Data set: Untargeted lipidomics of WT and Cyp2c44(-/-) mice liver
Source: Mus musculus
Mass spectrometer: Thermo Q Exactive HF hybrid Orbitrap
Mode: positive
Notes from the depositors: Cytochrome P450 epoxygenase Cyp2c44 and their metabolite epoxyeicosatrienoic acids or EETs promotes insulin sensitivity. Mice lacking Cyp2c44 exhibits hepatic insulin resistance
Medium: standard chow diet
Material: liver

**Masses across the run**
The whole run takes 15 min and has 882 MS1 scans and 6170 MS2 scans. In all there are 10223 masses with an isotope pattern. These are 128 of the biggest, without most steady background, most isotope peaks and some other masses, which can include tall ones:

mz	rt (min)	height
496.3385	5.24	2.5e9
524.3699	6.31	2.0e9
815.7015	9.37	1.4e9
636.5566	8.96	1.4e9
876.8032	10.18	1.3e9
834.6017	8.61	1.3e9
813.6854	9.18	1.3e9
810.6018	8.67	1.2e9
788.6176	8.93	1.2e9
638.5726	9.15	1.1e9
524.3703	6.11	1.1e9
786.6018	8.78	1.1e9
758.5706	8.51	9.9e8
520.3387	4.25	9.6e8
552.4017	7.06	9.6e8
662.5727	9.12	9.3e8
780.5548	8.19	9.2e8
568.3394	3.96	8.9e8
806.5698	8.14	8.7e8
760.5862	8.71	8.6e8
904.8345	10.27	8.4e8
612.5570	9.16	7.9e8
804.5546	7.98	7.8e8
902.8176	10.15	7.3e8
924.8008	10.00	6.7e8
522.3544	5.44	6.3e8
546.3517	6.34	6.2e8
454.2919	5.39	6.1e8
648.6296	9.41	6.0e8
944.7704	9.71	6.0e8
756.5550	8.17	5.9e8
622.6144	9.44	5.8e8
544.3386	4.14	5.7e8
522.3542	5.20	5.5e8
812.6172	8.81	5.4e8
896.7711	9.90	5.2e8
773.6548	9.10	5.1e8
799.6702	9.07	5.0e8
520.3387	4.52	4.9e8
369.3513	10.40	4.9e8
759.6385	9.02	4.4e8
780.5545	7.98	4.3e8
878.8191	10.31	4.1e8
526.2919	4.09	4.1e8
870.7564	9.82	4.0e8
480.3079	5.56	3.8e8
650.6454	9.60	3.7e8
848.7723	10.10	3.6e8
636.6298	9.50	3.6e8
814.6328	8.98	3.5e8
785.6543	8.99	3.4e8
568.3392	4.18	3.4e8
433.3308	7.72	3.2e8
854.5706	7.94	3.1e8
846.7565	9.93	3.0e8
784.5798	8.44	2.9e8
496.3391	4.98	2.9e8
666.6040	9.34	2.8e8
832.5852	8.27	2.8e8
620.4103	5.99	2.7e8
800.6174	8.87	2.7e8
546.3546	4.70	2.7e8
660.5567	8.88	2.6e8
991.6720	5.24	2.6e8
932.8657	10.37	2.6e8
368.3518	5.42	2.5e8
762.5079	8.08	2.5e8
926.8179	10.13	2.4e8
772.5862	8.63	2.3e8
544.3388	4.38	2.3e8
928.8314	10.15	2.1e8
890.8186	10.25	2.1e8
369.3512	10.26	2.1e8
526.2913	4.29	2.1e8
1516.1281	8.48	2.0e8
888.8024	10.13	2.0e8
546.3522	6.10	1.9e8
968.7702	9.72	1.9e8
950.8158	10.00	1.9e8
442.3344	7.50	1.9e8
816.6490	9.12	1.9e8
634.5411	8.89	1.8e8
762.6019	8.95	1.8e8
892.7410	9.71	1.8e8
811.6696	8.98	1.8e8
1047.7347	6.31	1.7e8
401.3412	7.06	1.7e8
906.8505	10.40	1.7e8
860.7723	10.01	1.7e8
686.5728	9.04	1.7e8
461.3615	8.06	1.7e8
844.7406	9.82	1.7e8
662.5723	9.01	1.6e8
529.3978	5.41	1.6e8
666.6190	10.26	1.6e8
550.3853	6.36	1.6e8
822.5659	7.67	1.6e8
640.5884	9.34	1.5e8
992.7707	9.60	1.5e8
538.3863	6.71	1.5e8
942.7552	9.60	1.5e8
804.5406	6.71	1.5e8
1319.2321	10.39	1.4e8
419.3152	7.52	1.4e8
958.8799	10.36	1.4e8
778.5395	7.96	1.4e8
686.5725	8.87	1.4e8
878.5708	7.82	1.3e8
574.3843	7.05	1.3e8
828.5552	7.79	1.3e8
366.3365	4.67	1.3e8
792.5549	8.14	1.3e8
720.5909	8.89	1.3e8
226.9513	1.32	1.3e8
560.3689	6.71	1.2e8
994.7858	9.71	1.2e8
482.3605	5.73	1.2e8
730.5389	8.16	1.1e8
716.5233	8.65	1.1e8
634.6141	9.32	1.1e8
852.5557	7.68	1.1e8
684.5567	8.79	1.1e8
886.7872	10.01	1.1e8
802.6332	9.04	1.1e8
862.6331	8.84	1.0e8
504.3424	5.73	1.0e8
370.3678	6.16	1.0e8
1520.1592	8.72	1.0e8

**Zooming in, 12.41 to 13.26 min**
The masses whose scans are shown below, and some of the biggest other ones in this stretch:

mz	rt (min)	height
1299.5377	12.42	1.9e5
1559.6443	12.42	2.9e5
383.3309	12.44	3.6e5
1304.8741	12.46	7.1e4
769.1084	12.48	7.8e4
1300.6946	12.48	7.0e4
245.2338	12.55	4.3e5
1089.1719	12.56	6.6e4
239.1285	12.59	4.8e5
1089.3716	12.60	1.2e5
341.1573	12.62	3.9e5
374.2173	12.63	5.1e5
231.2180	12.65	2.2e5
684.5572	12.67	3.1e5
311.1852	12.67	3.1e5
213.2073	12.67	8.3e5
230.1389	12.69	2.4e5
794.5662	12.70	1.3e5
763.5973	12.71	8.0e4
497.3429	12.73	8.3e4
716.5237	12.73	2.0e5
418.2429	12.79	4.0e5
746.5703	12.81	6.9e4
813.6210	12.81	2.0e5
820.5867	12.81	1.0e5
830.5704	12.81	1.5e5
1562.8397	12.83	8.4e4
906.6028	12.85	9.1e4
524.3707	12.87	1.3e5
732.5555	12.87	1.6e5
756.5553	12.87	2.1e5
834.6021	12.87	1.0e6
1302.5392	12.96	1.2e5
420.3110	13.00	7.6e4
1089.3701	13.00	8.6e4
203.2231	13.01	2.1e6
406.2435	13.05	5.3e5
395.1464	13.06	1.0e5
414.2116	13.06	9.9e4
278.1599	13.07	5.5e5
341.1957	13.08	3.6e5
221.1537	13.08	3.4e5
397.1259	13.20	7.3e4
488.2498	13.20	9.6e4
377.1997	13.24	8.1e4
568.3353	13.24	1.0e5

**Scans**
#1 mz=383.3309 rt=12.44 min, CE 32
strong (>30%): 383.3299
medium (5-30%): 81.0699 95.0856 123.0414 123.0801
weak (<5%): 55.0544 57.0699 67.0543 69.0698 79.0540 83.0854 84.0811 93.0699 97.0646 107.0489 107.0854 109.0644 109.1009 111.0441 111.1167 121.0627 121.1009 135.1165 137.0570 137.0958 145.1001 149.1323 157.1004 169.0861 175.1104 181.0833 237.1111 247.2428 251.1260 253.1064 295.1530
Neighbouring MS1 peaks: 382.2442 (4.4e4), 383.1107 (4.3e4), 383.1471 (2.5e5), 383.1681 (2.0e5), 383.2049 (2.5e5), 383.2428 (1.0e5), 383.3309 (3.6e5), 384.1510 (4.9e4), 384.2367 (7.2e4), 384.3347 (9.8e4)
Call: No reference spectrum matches. Formula: undetermined. By mass alone: 157.1004 C12H13+, 149.1323 C11H17+, 135.1165 C10H15+, 111.1167 C8H15+, 109.1009 C8H13+, 107.0854 C8H11+, 95.0856 C7H11+, 93.0699 C7H9+, 84.0811 C5H10N+, 83.0854 C6H11+, 81.0699 C6H9+, 79.0540 C6H7+, 69.0698 C5H9+, 67.0543 C5H7+, 57.0699 C4H9+, 55.0544 C4H7+. The spectrum may be mixed.

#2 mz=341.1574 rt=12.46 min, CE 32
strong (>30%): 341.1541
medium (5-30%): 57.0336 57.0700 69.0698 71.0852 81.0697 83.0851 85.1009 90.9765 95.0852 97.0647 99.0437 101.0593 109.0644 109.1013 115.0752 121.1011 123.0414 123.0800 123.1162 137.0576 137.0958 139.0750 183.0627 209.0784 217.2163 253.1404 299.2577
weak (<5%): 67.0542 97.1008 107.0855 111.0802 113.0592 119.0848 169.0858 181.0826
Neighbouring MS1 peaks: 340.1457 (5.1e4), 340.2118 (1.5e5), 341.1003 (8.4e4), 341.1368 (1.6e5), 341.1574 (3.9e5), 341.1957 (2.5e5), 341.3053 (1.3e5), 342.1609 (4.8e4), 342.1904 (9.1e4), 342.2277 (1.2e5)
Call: Likely formula C15H26O7 ([M+Na]+, ion C15H26NaO7+). This scan alone may not settle the call. (p = 0.72) The spectrum may be mixed.
Peak assignments:
57.0336 = C3H5O+
57.0700 = C4H9+
67.0542 = C5H7+
69.0698 = C5H9+
71.0852 = C5H11+
81.0697 = C6H9+
83.0851 = C6H11+
85.1009 = C6H13+
95.0852 = C7H11+
97.0647 = C6H9O+
97.1008 = C7H13+
99.0437 = C5H7O2+
101.0593 = C5H9O2+
107.0855 = C8H11+
109.0644 = C7H9O+
109.1013 = C8H13+
111.0802 = C7H11O+
113.0592 = C6H9O2+
115.0752 = C6H11O2+
119.0848 = C9H11+
123.0414 = C5H8NaO2+
137.0576 = C6H10NaO2+
137.0958 = C9H13O+
139.0750 = C8H11O2+
169.0858 = C9H13O3+ (C6H13NaO4 lost)
181.0826 = C8H14NaO3+ (C7H12O4 lost)
183.0627 = C7H12NaO4+ (C8H14O3 lost)
209.0784 = C9H14NaO4+ (C6H12O3 lost)
253.1404 = C12H22NaO4+ (C3H4O3 lost)
341.1541 = precursor

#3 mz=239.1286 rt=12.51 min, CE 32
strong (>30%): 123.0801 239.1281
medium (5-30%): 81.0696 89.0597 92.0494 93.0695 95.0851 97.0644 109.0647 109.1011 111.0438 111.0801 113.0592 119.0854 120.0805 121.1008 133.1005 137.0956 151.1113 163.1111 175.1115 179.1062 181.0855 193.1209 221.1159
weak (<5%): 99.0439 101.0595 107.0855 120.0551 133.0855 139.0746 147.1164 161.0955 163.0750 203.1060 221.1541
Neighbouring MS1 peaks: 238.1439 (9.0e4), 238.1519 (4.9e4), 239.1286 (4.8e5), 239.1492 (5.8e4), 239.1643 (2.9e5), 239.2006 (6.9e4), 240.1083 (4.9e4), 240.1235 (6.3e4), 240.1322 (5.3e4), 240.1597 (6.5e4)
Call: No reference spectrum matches. Formula: undetermined. Losses from the precursor: C2H4O2 to 179.1062. By mass alone: 147.1164 C11H15+, 133.1005 C10H13+, 119.0854 C9H11+, 109.1011 C8H13+, 107.0855 C8H11+, 95.0851 C7H11+, 93.0695 C7H9+, 92.0494 C6H6N+, 89.0597 C4H9O2+, 81.0696 C6H9+. Possible markers: 89.0597 (polyethylene glycol unit). The spectrum may be mixed.

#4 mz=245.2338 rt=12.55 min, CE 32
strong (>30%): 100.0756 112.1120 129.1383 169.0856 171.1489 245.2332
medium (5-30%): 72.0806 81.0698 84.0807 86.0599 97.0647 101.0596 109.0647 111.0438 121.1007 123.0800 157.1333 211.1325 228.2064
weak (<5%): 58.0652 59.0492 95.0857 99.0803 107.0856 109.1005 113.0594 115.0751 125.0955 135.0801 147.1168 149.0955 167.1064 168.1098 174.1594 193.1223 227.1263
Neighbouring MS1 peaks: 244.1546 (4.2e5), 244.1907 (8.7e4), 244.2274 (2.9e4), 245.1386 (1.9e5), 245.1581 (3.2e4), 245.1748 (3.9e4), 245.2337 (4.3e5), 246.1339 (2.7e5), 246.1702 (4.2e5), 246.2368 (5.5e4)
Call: Tentatively N1-acetylspermine, CC(=O)NCCCNCCCCNCCCN or a related isomer (C12H28N4O, [M+H]+). (p = 0.59).
Ranked candidates for C12H28N4O [M+H]+:
N1-acetylspermine, CC(=O)NCCCNCCCCNCCCN (37%)
CC(=O)NCCCNCCCNCCCCN (7%)
CC(=O)NCCCCNCCCNCCCN (4%)
not listed (52%)
Peak assignments:
58.0652 = C3H8N+ (C9H21N3O lost)
59.0492 = C3H7O+ (C9H22N4 lost)
72.0806 = C4H10N+ (C8H19N3O lost)
81.0698 = C6H9+
84.0807 = C5H10N+ (C7H19N3O lost)
86.0599 = C4H8NO+ (C8H21N3 lost)
95.0857 = C7H11+
97.0647 = C6H9O+
99.0803 = C6H11O+ (C6H18N4 lost)
100.0756 = C5H10NO+ (C7H19N3 lost)
107.0856 = C8H11+
109.0647 = C7H9O+
109.1005 = C8H13+
112.1120 = C7H14N+ (C5H15N3O lost)
125.0955 = C8H13O+
129.1383 = C7H17N2+ (C5H12N2O lost)
157.1333 = C8H17N2O+ (C4H12N2 lost)
171.1489 = C9H19N2O+ (C3H10N2 lost)
174.1594 = C8H20N3O+ (C4H9N lost)
228.2064 = C12H26N3O+ (NH3 lost)
245.2332 = precursor

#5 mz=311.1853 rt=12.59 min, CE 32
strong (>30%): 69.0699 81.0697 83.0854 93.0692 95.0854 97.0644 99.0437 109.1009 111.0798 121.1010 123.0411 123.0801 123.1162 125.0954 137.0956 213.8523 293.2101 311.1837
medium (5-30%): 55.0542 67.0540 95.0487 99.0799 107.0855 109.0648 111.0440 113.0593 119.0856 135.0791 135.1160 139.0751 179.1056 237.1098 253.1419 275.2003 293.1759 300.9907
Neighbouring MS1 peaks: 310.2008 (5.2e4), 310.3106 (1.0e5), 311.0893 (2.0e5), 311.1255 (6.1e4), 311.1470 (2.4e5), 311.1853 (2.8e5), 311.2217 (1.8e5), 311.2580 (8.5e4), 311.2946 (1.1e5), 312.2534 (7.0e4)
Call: Tentative composition C17H27O5+. This scan alone may not settle the call. (p = 0.83) The spectrum may be mixed.
Ranked candidates for C17H26O5 [M+H]+:
Botrydial, CC(=O)OC1CC(C)C(C=O)C2(O)C1C(C)(C)CC2(C)C=O (15%)
not listed (85%)
Peak assignments:
55.0542 = C4H7+
67.0540 = C5H7+
69.0699 = C5H9+
81.0697 = C6H9+
83.0854 = C6H11+
93.0692 = C7H9+
95.0487 = C6H7O+
95.0854 = C7H11+
97.0644 = C6H9O+
99.0437 = C5H7O2+
99.0799 = C6H11O+
107.0855 = C8H11+
109.0648 = C7H9O+
109.1009 = C8H13+
111.0440 = C6H7O2+
111.0798 = C7H11O+
113.0593 = C6H9O2+ (C11H18O3 lost)
119.0856 = C9H11+ (C8H16O5 lost)
125.0954 = C8H13O+ (C9H14O4 lost)
135.0791 = C9H11O+ (C8H16O4 lost)
135.1160 = C10H15+ (C7H12O5 lost)
137.0956 = C9H13O+ (C8H14O4 lost)
139.0751 = C8H11O2+ (C9H16O3 lost)
179.1056 = C11H15O2+ (C6H12O3 lost)
253.1419 = C14H21O4+ (C3H6O lost)
293.1759 = C17H25O4+ (H2O lost)
311.1837 = precursor

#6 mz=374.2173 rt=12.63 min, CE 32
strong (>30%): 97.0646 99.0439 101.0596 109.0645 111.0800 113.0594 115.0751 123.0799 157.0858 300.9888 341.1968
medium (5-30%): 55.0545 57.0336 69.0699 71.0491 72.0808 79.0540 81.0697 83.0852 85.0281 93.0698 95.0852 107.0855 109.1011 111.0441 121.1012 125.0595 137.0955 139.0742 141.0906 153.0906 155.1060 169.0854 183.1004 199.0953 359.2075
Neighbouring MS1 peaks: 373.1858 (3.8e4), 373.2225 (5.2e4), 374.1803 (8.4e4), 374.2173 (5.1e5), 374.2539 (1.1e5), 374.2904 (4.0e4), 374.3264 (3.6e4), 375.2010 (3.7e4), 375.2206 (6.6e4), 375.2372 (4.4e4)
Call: Ion formula C18H32NO7+; adduct and structure open. (p = 0.93).
Peak assignments:
55.0545 = C4H7+
57.0336 = C3H5O+
69.0699 = C5H9+
71.0491 = C4H7O+
79.0540 = C6H7+
81.0697 = C6H9+
83.0852 = C6H11+
85.0281 = C4H5O2+
93.0698 = C7H9+
95.0852 = C7H11+
97.0646 = C6H9O+
99.0439 = C5H7O2+
101.0596 = C5H9O2+
107.0855 = C8H11+
109.0645 = C7H9O+
109.1011 = C8H13+
111.0441 = C6H7O2+
111.0800 = C7H11O+
113.0594 = C6H9O2+
115.0751 = C6H11O2+
125.0595 = C7H9O2+
137.0955 = C9H13O+
139.0742 = C8H11O2+
141.0906 = C8H13O2+
153.0906 = C9H13O2+
155.1060 = C9H15O2+
157.0858 = C8H13O3+
169.0854 = C9H13O3+
183.1004 = C10H15O3+ (C8H17NO4 lost)
199.0953 = C10H15O4+ (C8H17NO3 lost)

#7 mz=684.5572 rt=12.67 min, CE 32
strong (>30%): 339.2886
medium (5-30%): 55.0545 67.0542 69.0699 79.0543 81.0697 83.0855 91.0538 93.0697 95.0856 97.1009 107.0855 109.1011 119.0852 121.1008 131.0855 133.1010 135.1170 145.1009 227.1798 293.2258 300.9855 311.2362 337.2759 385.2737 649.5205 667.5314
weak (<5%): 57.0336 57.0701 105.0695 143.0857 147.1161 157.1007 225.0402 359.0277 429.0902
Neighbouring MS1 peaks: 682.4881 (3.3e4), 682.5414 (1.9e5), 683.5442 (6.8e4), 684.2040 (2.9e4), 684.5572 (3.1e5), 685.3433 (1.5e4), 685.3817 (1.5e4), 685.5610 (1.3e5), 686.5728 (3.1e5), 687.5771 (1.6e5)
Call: Tentative composition C43H74NO5+.
Peak assignments:
55.0545 = C4H7+
57.0336 = C3H5O+
57.0701 = C4H9+
67.0542 = C5H7+
69.0699 = C5H9+
79.0543 = C6H7+
81.0697 = C6H9+
83.0855 = C6H11+
91.0538 = C7H7+
93.0697 = C7H9+
95.0856 = C7H11+
97.1009 = C7H13+
105.0695 = C8H9+
107.0855 = C8H11+
109.1011 = C8H13+
119.0852 = C9H11+
131.0855 = C10H11+
133.1010 = C10H13+
135.1170 = C10H15+
143.0857 = C11H11+
145.1009 = C11H13+
147.1161 = C11H15+
157.1007 = C12H13+
227.1798 = C17H23+
293.2258 = C22H29+
311.2362 = C22H31O+
339.2886 = C21H39O3+
385.2737 = C25H37O3+
649.5205 = C43H69O4+ (H2O + NH3 lost)
667.5314 = C43H71O5+ (NH3 lost)

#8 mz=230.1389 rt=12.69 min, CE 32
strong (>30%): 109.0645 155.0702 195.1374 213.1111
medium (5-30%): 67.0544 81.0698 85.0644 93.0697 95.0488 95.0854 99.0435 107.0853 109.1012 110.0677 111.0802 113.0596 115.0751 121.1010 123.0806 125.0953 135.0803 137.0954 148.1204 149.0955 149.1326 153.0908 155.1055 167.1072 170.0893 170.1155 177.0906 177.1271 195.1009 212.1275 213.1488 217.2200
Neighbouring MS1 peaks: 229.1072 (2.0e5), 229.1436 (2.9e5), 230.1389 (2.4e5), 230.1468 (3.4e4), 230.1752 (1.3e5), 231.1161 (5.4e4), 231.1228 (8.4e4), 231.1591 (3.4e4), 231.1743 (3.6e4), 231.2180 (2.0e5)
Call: Likely formula C11H16O4 ([M+NH4]+, ion C11H20NO4+). (p = 0.95).
Peak assignments:
67.0544 = C5H7+ (C6H13NO4 lost)
81.0698 = C6H9+ (C5H11NO4 lost)
85.0644 = C5H9O+ (C6H11NO3 lost)
93.0697 = C7H9+ (C4H11NO4 lost)
95.0488 = C6H7O+ (C5H13NO3 lost)
95.0854 = C7H11+ (C4H9NO4 lost)
99.0435 = C5H7O2+ (C6H13NO2 lost)
107.0853 = C8H11+ (C3H9NO4 lost)
109.0645 = C7H9O+ (C4H11NO3 lost)
109.1012 = C8H13+ (C3H7NO4 lost)
111.0802 = C7H11O+ (C4H9NO3 lost)
113.0596 = C6H9O2+ (C5H11NO2 lost)
115.0751 = C6H11O2+ (C5H9NO2 lost)
125.0953 = C8H13O+ (C3H7NO3 lost)
135.0803 = C9H11O+
137.0954 = C9H13O+ (C2H7NO3 lost)
149.0955 = C10H13O+
153.0908 = C9H13O2+ (C2H7NO2 lost)
155.0702 = C8H11O3+ (C3H9NO lost)
155.1055 = C9H15O2+ (C2H5NO2 lost)
167.1072 = C10H15O2+ (CH5NO2 lost)
177.0906 = C11H13O2+ (2 H2O + NH3 lost)
195.1009 = C11H15O3+ (H2O + NH3 lost)
212.1275 = C11H18NO3+ (H2O lost)
213.1111 = C11H17O4+ (NH3 lost)

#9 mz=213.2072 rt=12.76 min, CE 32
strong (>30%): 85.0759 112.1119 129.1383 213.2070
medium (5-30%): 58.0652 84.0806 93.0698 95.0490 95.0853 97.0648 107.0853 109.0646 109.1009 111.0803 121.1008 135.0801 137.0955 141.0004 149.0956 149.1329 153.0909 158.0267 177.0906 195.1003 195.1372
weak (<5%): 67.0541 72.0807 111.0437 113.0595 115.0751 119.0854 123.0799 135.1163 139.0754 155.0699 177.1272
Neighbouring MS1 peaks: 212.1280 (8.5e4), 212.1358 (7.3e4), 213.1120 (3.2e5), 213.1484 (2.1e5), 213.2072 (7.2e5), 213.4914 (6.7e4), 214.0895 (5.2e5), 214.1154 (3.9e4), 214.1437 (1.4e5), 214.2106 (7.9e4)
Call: Tentative composition C11H25N4+. (p = 0.78).
Peak assignments:
58.0652 = C3H8N+ (C8H17N3 lost)
72.0807 = C4H10N+ (C7H15N3 lost)
84.0806 = C5H10N+ (C6H15N3 lost)
85.0759 = C4H9N2+ (C7H16N2 lost)
93.0698 = C7H9+
95.0853 = C7H11+ (C4H14N4 lost)
107.0853 = C8H11+
109.1009 = C8H13+ (C3H12N4 lost)
112.1119 = C7H14N+ (C4H11N3 lost)
129.1383 = C7H17N2+ (C4H8N2 lost)
213.2070 = precursor

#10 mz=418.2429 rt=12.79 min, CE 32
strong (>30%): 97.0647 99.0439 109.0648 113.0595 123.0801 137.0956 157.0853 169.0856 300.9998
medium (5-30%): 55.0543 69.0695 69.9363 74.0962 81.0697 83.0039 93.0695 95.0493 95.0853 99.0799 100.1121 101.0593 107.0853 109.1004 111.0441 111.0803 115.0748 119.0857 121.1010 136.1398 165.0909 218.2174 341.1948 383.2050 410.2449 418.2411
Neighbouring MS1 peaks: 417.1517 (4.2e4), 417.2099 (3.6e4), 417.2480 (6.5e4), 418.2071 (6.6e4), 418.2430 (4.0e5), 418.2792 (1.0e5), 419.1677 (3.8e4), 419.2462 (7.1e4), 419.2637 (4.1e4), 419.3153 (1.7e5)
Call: Tentative composition C20H36NO8+. (p = 0.80).
Peak assignments:
55.0543 = C4H7+
69.0695 = C5H9+
81.0697 = C6H9+
93.0695 = C7H9+
95.0493 = C6H7O+
95.0853 = C7H11+
97.0647 = C6H9O+
99.0439 = C5H7O2+
99.0799 = C6H11O+
101.0593 = C5H9O2+
107.0853 = C8H11+
109.0648 = C7H9O+
109.1004 = C8H13+
111.0441 = C6H7O2+
111.0803 = C7H11O+
113.0595 = C6H9O2+
115.0748 = C6H11O2+
119.0857 = C9H11+
137.0956 = C9H13O+
157.0853 = C8H13O3+
165.0909 = C10H13O2+
169.0856 = C9H13O3+
341.1948 = C18H29O6+ (C2H7NO2 lost)
383.2050 = C20H31O7+ (H2O + NH3 lost)
418.2411 = precursor

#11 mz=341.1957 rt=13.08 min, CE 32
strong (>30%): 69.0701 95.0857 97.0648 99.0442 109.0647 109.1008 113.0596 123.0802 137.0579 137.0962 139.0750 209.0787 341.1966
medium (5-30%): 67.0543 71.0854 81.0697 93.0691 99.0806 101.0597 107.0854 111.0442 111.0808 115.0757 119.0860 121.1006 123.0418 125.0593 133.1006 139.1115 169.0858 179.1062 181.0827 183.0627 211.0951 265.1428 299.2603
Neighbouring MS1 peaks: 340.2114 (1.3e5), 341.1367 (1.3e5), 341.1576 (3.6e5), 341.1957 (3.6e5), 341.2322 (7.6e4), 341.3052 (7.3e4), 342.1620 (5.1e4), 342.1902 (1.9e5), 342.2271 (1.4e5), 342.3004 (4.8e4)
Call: Tentative composition C18H29O6+. This ion alone may not settle the call. (p = 0.88) The spectrum may be mixed.
Peak assignments:
67.0543 = C5H7+
69.0701 = C5H9+
71.0854 = C5H11+
81.0697 = C6H9+
93.0691 = C7H9+
95.0857 = C7H11+
97.0648 = C6H9O+
99.0442 = C5H7O2+
99.0806 = C6H11O+
101.0597 = C5H9O2+
107.0854 = C8H11+
109.0647 = C7H9O+
109.1008 = C8H13+
111.0442 = C6H7O2+
111.0808 = C7H11O+
113.0596 = C6H9O2+
115.0757 = C6H11O2+
119.0860 = C9H11+
125.0593 = C7H9O2+
133.1006 = C10H13+
137.0962 = C9H13O+
139.0750 = C8H11O2+
139.1115 = C9H15O+
169.0858 = C9H13O3+ (C9H16O3 lost)
179.1062 = C11H15O2+ (C7H14O4 lost)
211.0951 = C11H15O4+ (C7H14O2 lost)
265.1428 = C15H21O4+ (C3H8O2 lost)
341.1966 = precursor

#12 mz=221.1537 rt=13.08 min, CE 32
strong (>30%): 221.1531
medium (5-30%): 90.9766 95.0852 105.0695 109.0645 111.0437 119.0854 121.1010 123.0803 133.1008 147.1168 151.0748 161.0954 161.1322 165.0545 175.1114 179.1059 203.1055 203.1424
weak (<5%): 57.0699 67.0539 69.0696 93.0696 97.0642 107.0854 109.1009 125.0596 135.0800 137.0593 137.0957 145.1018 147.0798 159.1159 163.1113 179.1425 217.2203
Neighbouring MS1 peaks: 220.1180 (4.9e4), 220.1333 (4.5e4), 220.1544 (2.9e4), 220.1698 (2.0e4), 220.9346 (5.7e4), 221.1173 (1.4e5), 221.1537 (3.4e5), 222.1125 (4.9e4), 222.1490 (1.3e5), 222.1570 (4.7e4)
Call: Likely formula C14H20O2 ([M+H]+, ion C14H21O2+). (p = 0.70).
Peak assignments:
57.0699 = C4H9+ (C10H12O2 lost)
67.0539 = C5H7+ (C9H14O2 lost)
69.0696 = C5H9+ (C9H12O2 lost)
93.0696 = C7H9+ (C7H12O2 lost)
95.0852 = C7H11+ (C7H10O2 lost)
97.0642 = C6H9O+ (C8H12O lost)
105.0695 = C8H9+ (C6H12O2 lost)
107.0854 = C8H11+ (C6H10O2 lost)
109.0645 = C7H9O+ (C7H12O lost)
109.1009 = C8H13+ (C6H8O2 lost)
111.0437 = C6H7O2+ (C8H14 lost)
119.0854 = C9H11+ (C5H10O2 lost)
125.0596 = C7H9O2+ (C7H12 lost)
133.1008 = C10H13+ (C4H8O2 lost)
135.0800 = C9H11O+ (C5H10O lost)
137.0593 = C8H9O2+ (C6H12 lost)
137.0957 = C9H13O+ (C5H8O lost)
145.1018 = C11H13+ (C3H8O2 lost)
147.0798 = C10H11O+ (C4H10O lost)
147.1168 = C11H15+ (C3H6O2 lost)
151.0748 = C9H11O2+ (C5H10 lost)
159.1159 = C12H15+ (C2H6O2 lost)
161.0954 = C11H13O+ (C3H8O lost)
161.1322 = C12H17+ (C2H4O2 lost)
163.1113 = C11H15O+ (C3H6O lost)
175.1114 = C12H15O+ (C2H6O lost)
179.1059 = C11H15O2+ (C3H6 lost)
179.1425 = C12H19O+ (C2H2O lost)
203.1424 = C14H19O+ (H2O lost)
221.1531 = precursor

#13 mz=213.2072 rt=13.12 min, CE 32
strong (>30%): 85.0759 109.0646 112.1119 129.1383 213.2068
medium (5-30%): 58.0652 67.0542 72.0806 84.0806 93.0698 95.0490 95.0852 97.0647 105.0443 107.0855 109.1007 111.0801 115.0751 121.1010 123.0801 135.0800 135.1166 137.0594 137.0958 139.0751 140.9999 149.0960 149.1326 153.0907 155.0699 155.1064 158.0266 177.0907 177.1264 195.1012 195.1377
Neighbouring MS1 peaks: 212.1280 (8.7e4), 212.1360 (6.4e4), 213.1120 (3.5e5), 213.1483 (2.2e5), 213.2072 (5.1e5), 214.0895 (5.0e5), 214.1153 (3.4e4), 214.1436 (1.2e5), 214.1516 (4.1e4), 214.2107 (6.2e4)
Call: Tentative composition C11H25N4+. (p = 0.78) The spectrum may be mixed.
Peak assignments:
58.0652 = C3H8N+ (C8H17N3 lost)
67.0542 = C5H7+ (C6H18N4 lost)
72.0806 = C4H10N+ (C7H15N3 lost)
84.0806 = C5H10N+ (C6H15N3 lost)
85.0759 = C4H9N2+ (C7H16N2 lost)
93.0698 = C7H9+
95.0852 = C7H11+ (C4H14N4 lost)
107.0855 = C8H11+
109.1007 = C8H13+ (C3H12N4 lost)
112.1119 = C7H14N+ (C4H11N3 lost)
129.1383 = C7H17N2+ (C4H8N2 lost)
213.2068 = precursor

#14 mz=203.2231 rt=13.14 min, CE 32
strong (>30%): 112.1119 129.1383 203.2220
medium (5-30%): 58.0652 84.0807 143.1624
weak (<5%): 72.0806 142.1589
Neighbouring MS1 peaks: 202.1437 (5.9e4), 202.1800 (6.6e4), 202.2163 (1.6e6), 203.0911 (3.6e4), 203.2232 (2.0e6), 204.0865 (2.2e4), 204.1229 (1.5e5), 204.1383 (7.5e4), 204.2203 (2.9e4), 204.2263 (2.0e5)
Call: Likely formula C10H26N4 ([M+H]+, ion C10H27N4+). (p = 1.00). Class: Organonitrogen compounds.
Peak assignments:
58.0652 = C3H8N+ (C7H19N3 lost)
84.0807 = C5H10N+
129.1383 = C7H17N2+ (C3H10N2 lost)
203.2220 = precursor

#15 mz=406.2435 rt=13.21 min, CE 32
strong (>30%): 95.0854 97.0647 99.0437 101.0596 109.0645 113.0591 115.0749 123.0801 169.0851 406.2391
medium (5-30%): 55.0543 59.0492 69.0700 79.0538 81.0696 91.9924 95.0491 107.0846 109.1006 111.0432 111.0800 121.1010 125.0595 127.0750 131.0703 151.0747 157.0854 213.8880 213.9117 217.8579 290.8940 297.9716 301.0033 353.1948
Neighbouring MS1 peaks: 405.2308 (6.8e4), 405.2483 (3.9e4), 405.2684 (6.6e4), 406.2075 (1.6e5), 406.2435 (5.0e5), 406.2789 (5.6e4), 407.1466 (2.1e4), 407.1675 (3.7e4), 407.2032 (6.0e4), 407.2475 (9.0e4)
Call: Likely formula C19H32O8 ([M+NH4]+, ion C19H36NO8+). (p = 0.86).
Peak assignments:
55.0543 = C4H7+
59.0492 = C3H7O+
69.0700 = C5H9+
79.0538 = C6H7+
81.0696 = C6H9+
95.0491 = C6H7O+
95.0854 = C7H11+
97.0647 = C6H9O+
99.0437 = C5H7O2+
101.0596 = C5H9O2+
107.0846 = C8H11+
109.0645 = C7H9O+
109.1006 = C8H13+
111.0432 = C6H7O2+
111.0800 = C7H11O+
113.0591 = C6H9O2+
115.0749 = C6H11O2+
125.0595 = C7H9O2+
127.0750 = C7H11O2+
131.0703 = C6H11O3+
151.0747 = C9H11O2+
157.0854 = C8H13O3+
169.0851 = C9H13O3+
353.1948 = C19H29O6+ (2 H2O + NH3 lost)
406.2391 = precursor

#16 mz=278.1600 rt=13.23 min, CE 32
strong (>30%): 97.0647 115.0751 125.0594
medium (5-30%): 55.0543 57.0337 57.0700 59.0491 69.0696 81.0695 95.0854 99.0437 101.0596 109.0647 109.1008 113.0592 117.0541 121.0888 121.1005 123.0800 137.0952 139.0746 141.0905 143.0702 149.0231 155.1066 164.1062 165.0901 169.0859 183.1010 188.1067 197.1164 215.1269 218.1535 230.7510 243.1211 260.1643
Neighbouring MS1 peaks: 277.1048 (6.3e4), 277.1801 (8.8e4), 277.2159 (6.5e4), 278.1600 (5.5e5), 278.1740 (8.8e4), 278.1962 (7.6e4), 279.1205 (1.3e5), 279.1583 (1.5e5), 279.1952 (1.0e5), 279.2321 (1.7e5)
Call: Likely formula C12H20O6 ([M+NH4]+, ion C12H24NO6+). (p = 0.88).
Peak assignments:
55.0543 = C4H7+
57.0337 = C3H5O+
57.0700 = C4H9+
59.0491 = C3H7O+
69.0696 = C5H9+
81.0695 = C6H9+ (C6H15NO6 lost)
95.0854 = C7H11+ (C5H13NO6 lost)
97.0647 = C6H9O+ (C6H15NO5 lost)
99.0437 = C5H7O2+ (C7H17NO4 lost)
101.0596 = C5H9O2+ (C7H15NO4 lost)
109.0647 = C7H9O+
109.1008 = C8H13+ (C4H11NO6 lost)
113.0592 = C6H9O2+ (C6H15NO4 lost)
115.0751 = C6H11O2+ (C6H13NO4 lost)
117.0541 = C5H9O3+ (C7H15NO3 lost)
125.0594 = C7H9O2+
137.0952 = C9H13O+
139.0746 = C8H11O2+
141.0905 = C8H13O2+ (C4H11NO4 lost)
143.0702 = C7H11O3+ (C5H13NO3 lost)
149.0231 = C8H5O3+
155.1066 = C9H15O2+ (C3H9NO4 lost)
164.1062 = C10H14NO+
165.0901 = C10H13O2+
169.0859 = C9H13O3+
183.1010 = C10H15O3+
188.1067 = C12H14NO+
197.1164 = C11H17O3+
215.1269 = C11H19O4+ (CH5NO2 lost)
243.1211 = C12H19O5+ (H2O + NH3 lost)

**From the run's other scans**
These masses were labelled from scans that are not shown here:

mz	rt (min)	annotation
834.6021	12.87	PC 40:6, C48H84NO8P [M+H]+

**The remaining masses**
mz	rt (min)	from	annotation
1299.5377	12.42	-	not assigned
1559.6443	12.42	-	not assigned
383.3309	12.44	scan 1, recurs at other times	not assigned (perhaps background, or a peak's tail)
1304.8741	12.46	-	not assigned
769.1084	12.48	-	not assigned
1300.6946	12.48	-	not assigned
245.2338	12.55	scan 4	tentatively N1-acetylspermine or an isomer, C12H28N4O [M+H]+
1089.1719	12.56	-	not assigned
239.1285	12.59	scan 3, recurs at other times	not assigned (perhaps background, or a peak's tail)
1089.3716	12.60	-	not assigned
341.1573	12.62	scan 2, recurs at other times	probably C15H26O7 [M+Na]+ (the spectrum may be mixed) (perhaps background, or a peak's tail)
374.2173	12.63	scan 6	C18H32NO7+
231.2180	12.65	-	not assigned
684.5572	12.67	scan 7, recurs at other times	tentatively C43H74NO5+ (perhaps background, or a peak's tail)
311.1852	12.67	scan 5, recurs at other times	tentatively C17H27O5+ (the spectrum may be mixed) (perhaps background, or a peak's tail)
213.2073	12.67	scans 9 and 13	tentatively C11H25N4+
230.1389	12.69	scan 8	probably C11H16O4 [M+NH4]+
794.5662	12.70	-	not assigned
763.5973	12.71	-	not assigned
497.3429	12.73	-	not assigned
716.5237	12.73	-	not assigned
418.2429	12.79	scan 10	tentatively C20H36NO8+
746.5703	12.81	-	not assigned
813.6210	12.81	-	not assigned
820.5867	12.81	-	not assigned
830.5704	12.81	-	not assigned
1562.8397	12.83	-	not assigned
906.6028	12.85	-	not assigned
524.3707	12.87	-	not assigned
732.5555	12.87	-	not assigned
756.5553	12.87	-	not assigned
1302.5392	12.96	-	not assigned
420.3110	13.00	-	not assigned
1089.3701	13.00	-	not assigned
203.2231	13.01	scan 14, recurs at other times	probably C10H26N4 [M+H]+ (perhaps background, or a peak's tail)
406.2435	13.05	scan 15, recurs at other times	probably C19H32O8 [M+NH4]+ (perhaps background, or a peak's tail)
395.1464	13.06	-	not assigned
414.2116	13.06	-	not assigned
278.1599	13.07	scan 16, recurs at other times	probably C12H20O6 [M+NH4]+ (perhaps background, or a peak's tail)
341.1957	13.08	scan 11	tentatively C18H29O6+ (the spectrum may be mixed)
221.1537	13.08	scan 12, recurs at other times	probably C14H20O2 [M+H]+ (perhaps background, or a peak's tail)
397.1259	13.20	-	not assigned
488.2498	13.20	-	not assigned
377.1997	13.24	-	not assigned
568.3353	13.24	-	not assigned